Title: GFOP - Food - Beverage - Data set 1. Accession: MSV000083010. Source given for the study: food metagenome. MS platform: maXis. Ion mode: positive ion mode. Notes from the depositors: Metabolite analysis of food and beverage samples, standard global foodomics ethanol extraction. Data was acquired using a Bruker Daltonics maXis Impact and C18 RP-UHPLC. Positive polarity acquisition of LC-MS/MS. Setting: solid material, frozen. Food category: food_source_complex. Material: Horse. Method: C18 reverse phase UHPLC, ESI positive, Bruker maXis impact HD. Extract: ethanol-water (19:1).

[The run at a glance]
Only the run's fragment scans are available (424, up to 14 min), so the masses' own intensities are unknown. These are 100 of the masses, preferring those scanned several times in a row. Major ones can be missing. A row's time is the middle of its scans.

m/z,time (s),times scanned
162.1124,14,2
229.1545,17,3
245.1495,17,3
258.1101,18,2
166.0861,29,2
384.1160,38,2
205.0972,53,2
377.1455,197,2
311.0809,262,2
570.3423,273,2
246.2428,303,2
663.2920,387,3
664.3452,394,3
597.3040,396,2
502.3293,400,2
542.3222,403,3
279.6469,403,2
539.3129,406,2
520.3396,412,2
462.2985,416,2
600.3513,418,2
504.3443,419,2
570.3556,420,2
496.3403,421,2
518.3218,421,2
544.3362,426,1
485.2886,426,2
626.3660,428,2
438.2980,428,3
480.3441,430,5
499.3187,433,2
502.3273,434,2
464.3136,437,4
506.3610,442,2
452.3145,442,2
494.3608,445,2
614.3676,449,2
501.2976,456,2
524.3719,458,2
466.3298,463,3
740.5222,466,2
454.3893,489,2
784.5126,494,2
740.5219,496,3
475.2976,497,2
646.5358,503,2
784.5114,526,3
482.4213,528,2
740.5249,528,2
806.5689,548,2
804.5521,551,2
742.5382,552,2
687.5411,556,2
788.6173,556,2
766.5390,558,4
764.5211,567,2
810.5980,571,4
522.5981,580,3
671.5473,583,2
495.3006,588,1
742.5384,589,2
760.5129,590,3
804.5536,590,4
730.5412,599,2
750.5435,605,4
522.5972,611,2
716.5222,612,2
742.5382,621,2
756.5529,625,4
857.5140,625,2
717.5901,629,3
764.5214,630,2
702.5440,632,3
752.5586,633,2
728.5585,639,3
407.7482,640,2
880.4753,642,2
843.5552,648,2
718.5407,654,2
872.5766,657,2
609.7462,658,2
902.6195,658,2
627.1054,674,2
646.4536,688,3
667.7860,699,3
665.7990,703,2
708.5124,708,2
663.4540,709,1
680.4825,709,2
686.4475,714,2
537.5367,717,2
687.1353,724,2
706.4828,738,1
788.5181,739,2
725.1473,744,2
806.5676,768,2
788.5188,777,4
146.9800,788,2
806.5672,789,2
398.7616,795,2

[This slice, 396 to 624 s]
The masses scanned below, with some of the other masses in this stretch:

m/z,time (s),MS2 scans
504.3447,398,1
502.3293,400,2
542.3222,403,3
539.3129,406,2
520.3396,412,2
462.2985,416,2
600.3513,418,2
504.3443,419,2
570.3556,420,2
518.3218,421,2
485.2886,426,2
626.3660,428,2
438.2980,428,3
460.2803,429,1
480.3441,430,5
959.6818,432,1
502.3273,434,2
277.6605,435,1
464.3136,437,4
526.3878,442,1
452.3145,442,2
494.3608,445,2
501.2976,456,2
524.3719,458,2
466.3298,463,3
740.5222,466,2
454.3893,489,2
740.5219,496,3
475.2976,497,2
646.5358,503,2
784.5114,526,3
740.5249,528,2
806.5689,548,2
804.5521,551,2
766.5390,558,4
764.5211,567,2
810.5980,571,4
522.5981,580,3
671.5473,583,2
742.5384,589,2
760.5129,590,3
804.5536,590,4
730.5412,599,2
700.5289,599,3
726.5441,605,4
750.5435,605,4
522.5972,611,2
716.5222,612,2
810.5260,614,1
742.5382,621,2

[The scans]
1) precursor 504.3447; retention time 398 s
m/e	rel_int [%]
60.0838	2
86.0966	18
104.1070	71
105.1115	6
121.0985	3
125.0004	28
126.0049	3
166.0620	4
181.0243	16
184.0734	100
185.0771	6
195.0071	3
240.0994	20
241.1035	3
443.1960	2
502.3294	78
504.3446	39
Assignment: Tentatively the lipid LPC O-18:3 (C26H50NO6P, [M+H]+). Confidence 0.53.
Fragment ions: 86.0966 = C5H12N+; 104.1070 = C5H14NO+; 125.0004 = C2H6O4P+; 166.0620 = C5H13NO3P+; 240.0994 = C8H19NO5P+; 504.3446 = C26H51NO6P+ (precursor)

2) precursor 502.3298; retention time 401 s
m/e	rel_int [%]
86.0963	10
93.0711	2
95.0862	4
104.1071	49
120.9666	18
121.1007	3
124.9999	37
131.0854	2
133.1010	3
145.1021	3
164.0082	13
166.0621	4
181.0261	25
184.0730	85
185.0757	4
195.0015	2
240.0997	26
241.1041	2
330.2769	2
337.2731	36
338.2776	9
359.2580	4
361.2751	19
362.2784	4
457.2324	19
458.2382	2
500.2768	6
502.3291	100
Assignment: Tentatively the lipid LPC O-18:4 (C26H48NO6P, [M+H]+). Confidence 0.65.
Fragment ions: 86.0963 = C5H12N+; 95.0862 = C7H11+; 104.1071 = C5H14NO+; 124.9999 = C2H6O4P+; 166.0621 = C5H13NO3P+; 181.0261 = C5H10O5P+; 240.0997 = C8H19NO5P+; 337.2731 = C21H37O3+; 359.2580 = C23H35O3+; 361.2751 = C23H37O3+; 502.3291 = C26H49NO6P+ (precursor)

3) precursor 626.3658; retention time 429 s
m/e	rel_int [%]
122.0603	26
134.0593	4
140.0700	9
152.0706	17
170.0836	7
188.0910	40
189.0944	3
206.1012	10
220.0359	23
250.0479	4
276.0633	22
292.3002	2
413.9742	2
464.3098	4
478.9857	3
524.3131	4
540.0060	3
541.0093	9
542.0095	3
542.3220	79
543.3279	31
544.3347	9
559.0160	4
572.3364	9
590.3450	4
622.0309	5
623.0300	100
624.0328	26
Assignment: Low-mass fragments fit 152.0706 C8H10NO2+, 122.0603 C7H8NO+. No confident formula. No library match.

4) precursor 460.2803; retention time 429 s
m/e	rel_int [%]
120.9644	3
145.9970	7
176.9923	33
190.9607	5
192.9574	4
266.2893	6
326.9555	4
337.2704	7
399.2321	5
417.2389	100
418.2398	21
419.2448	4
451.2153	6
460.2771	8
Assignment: Tentatively the lipid LPE O-16:1 (C21H44NO6P, [M+Na]+). Confidence 0.53.
Fragment ions: 145.9970 = C2H6NNaO3P+; 176.9923 = C3H7NaO5P+; 337.2704 = C19H38NaO3+; 417.2389 = C19H39NaO6P+ loss of C2H5N; 460.2771 = C21H44NNaO6P+ (precursor)

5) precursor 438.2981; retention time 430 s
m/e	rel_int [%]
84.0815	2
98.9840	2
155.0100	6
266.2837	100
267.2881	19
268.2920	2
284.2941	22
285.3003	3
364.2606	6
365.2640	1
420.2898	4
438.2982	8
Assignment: Comes out with scan 4, and together they fit one molecule, C21H44NO6P, as [M+Na]+ there and [M+H]+ here. C21H44NO6P, seen as [M+H]+: LPE O-16:1.
Fragment ions: 84.0815 = C5H10N+; 98.9840 = H4O4P+; 155.0100 = C3H8O5P+; 266.2837 = C18H36N+; 284.2941 = C18H38NO+; 364.2606 = C18H39NO4P+ loss of C3H6O2; 438.2982 = C21H45NO6P+ (precursor)

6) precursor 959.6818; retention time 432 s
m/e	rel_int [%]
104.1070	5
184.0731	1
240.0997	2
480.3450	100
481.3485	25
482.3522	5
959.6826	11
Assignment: Best ion formula, uncertain: C48H101N2O12P2+. Confidence 0.63.
Fragment ions: 104.1070 = C5H14NO+; 959.6826 = C48H101N2O12P2+ (precursor)

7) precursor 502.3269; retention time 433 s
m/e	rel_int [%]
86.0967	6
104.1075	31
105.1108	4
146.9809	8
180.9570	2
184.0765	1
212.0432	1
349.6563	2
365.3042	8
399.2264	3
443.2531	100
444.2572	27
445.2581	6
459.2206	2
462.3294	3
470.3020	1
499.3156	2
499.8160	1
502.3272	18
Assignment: Level 3: C24H50NO6P | [M+Na]+ | LPC O-16:1 or isomer. Double-bond position and branching are not determined.
Fragment ions: 86.0967 = C5H12N+; 104.1075 = C5H14NO+; 146.9809 = C2H5NaO4P+; 399.2264 = C19H37NaO5P+; 443.2531 = C21H41NaO6P+ loss of C3H9N; 502.3272 = C24H50NNaO6P+ (precursor)

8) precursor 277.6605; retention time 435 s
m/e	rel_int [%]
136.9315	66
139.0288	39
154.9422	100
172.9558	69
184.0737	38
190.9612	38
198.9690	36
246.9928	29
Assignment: Likely inorganic or metal-containing ion. Confidence 0.80.

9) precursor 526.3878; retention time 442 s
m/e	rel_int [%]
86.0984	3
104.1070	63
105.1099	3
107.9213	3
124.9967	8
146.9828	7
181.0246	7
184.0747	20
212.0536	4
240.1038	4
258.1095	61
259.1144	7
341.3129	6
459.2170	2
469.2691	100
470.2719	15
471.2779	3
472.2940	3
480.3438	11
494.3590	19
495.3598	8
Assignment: Ion C26H57NO7P+, likely [M+H]+ of C26H56NO7P; structure open. Confidence 0.90. Class: Glycerophospholipids. This scan alone may not settle the call.
Fragment ions: 104.1070 = C5H14NO+; 258.1095 = C8H21NO6P+; 480.3438 = C24H51NO6P+ loss of C2H6O; 494.3590 = C25H53NO6P+ loss of CH4O
Ranked candidates for C26H56NO7P [M+H]+: 0.17 1-O-(1-hydroxyoctadecyl)-glycero-3-phosphocholine, CCCCCCCCCCCCCCCCCC(O)OCC(O)COP(=O)([O-])OCC[N+](C)(C)C; 0.12 CCCCCCCCCCCCCCCCC(OC)OCC(O)COP(=O)([O-])OCC[N+](C)(C)C (in silico); 0.71 not listed

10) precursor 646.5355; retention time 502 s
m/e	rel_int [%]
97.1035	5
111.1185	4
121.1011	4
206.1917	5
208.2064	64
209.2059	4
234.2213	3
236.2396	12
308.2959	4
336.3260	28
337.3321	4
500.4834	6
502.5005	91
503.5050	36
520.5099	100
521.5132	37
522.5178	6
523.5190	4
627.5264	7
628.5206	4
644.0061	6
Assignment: Likely inorganic or metal-containing ion. This scan alone may not settle the call. Confidence 0.58.

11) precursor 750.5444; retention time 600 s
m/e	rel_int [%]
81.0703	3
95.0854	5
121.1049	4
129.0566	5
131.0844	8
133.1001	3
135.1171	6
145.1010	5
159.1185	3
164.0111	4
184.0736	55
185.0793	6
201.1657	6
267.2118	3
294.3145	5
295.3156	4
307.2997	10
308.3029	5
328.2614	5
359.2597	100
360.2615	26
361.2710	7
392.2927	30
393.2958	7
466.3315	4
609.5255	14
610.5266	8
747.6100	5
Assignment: Composition C43H77NO7P+; not identified further. Confidence 1.00. Class: Glycerophospholipids.
Fragment ions: 95.0854 = C7H11+; 135.1171 = C10H15+; 145.1010 = C11H13+; 164.0111 = C4H7NO4P+; 294.3145 = C20H40N+; 307.2997 = C21H39O+; 359.2597 = C23H35O3+; 392.2927 = C20H43NO4P+; 609.5255 = C41H69O3+

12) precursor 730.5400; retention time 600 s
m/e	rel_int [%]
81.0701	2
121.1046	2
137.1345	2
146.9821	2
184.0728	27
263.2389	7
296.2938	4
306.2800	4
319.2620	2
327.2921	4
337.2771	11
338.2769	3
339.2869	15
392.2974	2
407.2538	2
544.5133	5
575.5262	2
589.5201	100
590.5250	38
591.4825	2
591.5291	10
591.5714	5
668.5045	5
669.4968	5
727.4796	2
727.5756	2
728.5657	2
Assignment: Composition C40H77NO8P+; not identified further. Confidence 0.99. Class: Glycerophospholipids.
Fragment ions: 296.2938 = C19H38NO+; 337.2771 = C24H35N+•; 589.5201 = C38H69O4+; 591.5714 = C39H75O3+; 668.5045 = C38H71NO6P+ loss of C2H6O2

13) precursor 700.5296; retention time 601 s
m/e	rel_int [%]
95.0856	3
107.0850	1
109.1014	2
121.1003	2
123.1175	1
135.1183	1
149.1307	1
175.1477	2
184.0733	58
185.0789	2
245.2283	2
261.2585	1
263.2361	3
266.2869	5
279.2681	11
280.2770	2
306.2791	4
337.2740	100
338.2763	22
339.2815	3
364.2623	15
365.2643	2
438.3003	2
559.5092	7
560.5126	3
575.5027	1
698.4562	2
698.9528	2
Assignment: Composition C39H75NO7P+; not identified further. Confidence 1.00. Class: Glycerophospholipids.
Fragment ions: 279.2681 = C19H35O+; 337.2740 = C21H37O3+; 559.5092 = C37H67O3+

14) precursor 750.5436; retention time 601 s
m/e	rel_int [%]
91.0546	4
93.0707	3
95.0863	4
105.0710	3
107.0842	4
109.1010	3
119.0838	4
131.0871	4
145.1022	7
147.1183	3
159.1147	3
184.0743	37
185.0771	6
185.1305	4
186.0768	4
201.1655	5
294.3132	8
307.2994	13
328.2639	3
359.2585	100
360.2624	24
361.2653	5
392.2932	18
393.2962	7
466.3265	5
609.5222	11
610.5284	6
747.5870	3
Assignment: Composition C43H77NO7P+; not identified further. Confidence 1.00.
Fragment ions: 95.0863 = C7H11+; 307.2994 = C21H39O+; 359.2585 = C23H35O3+

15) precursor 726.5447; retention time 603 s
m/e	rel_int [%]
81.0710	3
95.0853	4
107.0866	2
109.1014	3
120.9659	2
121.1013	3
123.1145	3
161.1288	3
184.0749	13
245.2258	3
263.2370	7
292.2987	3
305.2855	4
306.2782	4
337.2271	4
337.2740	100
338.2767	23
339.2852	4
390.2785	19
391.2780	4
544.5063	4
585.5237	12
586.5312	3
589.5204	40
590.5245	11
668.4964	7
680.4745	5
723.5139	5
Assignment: Composition C41H77NO7P+; not identified further. Confidence 0.93. Class: Glycerophospholipids.
Fragment ions: 263.2370 = C18H31O+; 306.2782 = C20H36NO+; 337.2740 = C21H37O3+; 585.5237 = C39H69O3+; 589.5204 = C38H69O4+

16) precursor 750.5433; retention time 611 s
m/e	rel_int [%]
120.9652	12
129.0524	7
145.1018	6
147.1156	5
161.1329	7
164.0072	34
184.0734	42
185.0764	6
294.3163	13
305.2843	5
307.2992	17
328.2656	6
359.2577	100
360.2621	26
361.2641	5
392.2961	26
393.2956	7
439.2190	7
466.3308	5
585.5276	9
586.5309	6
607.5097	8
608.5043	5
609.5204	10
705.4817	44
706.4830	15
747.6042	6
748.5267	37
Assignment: Composition C43H77NO7P+; not identified further. Confidence 1.00.
Fragment ions: 145.1018 = C11H13+; 161.1329 = C12H17+; 294.3163 = C20H40N+; 305.2843 = C21H37O+; 307.2992 = C21H39O+; 359.2577 = C23H35O3+; 392.2961 = C27H38NO+; 466.3308 = C23H49NO6P+; 586.5309 = C35H73NO3P+; 607.5097 = C41H67O3+

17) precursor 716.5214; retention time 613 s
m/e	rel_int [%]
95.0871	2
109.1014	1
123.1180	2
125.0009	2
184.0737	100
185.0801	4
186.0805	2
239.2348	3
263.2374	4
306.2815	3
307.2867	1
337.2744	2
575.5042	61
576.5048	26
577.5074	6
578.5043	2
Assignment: Composition C39H75NO8P+; not identified further. Confidence 1.00. Class: Glycerophospholipids.
Fragment ions: 185.0801 = C9H13O4+; 263.2374 = C18H31O+; 575.5042 = C37H67O4+

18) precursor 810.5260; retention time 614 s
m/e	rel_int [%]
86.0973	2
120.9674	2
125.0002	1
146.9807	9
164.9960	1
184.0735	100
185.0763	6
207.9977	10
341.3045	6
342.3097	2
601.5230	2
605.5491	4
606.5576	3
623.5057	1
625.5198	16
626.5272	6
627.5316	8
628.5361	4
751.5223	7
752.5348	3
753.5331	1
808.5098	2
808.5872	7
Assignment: Ion C44H77NO10P+, likely [M+H]+ of C44H76NO10P; structure open. Confidence 0.90. Class: Glycerophospholipids.
Fragment ions: 341.3045 = C21H41O3+; 626.5272 = C37H73NO4P+; 627.5316 = C41H71O4+

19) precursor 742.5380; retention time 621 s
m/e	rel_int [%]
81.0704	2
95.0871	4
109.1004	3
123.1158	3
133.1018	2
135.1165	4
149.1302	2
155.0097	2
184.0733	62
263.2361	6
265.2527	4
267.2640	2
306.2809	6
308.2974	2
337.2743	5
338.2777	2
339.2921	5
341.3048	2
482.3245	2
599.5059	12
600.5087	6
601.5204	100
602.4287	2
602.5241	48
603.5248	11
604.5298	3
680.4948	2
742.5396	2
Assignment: Composition C41H77NO8P+; not identified further. Confidence 0.99. Class: Glycerophospholipids.
Fragment ions: 263.2361 = C18H31O+; 265.2527 = C18H33O+; 337.2743 = C21H37O3+; 599.5059 = C39H67O4+; 601.5204 = C39H69O4+; 742.5396 = C41H77NO8P+ (precursor)

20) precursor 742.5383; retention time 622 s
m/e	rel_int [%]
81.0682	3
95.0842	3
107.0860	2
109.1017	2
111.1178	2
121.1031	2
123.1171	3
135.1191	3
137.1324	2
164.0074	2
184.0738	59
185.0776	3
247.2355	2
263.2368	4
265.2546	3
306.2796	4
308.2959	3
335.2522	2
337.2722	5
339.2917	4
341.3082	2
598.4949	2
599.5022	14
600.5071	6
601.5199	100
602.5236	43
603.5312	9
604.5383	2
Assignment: Composition C41H77NO8P+; not identified further. Confidence 0.99.
Fragment ions: 263.2368 = C18H31O+; 306.2796 = C20H36NO+; 337.2722 = C21H37O3+; 599.5022 = C39H67O4+; 601.5199 = C39H69O4+

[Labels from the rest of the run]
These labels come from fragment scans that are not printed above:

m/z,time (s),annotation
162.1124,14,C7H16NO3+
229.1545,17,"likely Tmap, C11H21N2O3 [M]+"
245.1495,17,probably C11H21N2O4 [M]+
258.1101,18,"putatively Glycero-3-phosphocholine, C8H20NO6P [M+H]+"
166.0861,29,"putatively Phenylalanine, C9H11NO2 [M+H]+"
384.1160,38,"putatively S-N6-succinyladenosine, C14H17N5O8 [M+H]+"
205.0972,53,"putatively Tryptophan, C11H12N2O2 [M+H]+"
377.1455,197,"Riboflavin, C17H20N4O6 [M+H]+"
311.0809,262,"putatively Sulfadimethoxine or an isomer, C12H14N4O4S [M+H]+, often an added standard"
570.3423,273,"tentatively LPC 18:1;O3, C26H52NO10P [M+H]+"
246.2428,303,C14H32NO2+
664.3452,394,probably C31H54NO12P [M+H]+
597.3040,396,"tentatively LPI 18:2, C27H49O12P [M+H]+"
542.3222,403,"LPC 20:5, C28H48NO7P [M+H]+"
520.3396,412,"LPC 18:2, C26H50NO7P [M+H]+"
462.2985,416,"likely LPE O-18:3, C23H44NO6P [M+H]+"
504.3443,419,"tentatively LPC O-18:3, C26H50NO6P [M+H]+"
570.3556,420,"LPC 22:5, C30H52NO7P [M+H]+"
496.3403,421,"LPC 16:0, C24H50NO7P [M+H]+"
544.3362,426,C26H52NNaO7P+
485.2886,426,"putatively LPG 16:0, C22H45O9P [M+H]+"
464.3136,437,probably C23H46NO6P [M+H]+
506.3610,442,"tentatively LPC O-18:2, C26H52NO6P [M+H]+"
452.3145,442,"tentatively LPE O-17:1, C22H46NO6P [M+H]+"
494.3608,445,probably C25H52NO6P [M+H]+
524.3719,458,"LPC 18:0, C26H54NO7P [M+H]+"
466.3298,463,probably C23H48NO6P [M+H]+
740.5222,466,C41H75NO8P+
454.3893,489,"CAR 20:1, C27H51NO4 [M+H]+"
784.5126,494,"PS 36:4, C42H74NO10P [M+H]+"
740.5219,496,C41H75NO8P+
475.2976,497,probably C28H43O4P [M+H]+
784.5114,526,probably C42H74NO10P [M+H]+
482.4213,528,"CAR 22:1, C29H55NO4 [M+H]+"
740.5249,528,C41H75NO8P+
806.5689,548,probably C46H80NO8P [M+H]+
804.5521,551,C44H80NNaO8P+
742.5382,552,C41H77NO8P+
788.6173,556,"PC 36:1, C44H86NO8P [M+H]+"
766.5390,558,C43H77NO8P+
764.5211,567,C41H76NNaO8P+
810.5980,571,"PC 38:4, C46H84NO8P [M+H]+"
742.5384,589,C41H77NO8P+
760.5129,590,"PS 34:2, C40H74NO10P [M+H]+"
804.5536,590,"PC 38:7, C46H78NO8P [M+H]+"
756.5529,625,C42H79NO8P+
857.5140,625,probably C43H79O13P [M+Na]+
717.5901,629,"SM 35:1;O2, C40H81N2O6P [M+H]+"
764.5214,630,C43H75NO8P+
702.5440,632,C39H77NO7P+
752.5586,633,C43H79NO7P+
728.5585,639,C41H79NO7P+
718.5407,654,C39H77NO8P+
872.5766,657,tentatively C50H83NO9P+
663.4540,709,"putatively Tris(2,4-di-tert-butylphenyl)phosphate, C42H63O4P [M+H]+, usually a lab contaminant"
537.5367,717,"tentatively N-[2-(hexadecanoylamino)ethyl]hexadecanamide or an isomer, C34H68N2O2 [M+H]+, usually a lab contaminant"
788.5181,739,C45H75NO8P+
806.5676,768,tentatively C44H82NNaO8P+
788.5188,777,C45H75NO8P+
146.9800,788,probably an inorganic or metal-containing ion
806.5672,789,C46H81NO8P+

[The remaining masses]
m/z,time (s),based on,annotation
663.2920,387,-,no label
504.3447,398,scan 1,"tentatively LPC O-18:3, C26H50NO6P [M+H]+"
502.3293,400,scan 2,"tentatively LPC O-18:4, C26H48NO6P [M+H]+"
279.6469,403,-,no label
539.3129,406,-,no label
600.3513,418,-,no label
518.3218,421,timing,probably [M+Na]+ of the molecule that gives 496.3403 (LPC 16:0)
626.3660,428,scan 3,no label
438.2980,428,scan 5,"putatively LPE O-16:1, C21H44NO6P [M+H]+"
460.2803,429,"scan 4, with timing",probably [M+Na]+ of the molecule that gives 438.2980 (putatively LPE O-16:1)
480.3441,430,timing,probably [M+H]+ of the molecule that gives 502.3273 (tentatively LPC O-16:1 or an isomer)
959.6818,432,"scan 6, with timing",probably [2M+H]+ of the molecule that gives 502.3273 (tentatively LPC O-16:1 or an isomer)
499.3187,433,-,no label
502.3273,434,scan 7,"tentatively LPC O-16:1 or an isomer, C24H50NO6P [M+Na]+"
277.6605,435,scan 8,probably an inorganic or metal-containing ion
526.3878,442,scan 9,probably C26H56NO7P [M+H]+
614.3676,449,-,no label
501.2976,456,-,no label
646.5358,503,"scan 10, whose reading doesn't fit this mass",no label
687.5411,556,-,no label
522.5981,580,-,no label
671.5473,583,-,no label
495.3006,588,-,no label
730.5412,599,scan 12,C40H77NO8P+
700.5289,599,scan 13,C39H75NO7P+
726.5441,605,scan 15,C41H77NO7P+
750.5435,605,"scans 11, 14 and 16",C43H77NO7P+
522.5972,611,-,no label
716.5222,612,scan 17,C39H75NO8P+
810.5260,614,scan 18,probably C44H76NO10P [M+H]+
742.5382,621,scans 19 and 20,C41H77NO8P+
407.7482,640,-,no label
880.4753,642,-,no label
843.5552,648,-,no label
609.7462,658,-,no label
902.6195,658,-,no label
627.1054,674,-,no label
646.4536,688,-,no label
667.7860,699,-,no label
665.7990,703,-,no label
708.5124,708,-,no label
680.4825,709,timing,"probably [M+NH4]+ of the molecule that gives 663.4540 (putatively Tris(2,4-di-tert-butylphenyl)phosphate), usually a lab contaminant"
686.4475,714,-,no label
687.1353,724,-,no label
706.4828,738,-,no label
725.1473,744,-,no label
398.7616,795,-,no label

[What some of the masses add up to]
- At 421 s, 2 masses probably come from one molecule, LPC 16:0 (C24H50NO7P): 496.3403 [M+H]+ and 518.3218 [M+Na]+.
- At 428 s, 2 masses probably come from one molecule, putatively LPE O-16:1 (C21H44NO6P): 438.2980 [M+H]+ and 460.2803 [M+Na]+.
- At 434 s, 3 masses probably come from one molecule, tentatively LPC O-16:1 or an isomer (C24H50NO6P): 502.3273 [M+Na]+, 480.3441 [M+H]+ and 959.6818 [2M+H]+.
- At 709 s, 2 masses probably come from one molecule, putatively Tris(2,4-di-tert-butylphenyl)phosphate (C42H63O4P), usually a lab contaminant: 663.4540 [M+H]+ and 680.4825 [M+NH4]+.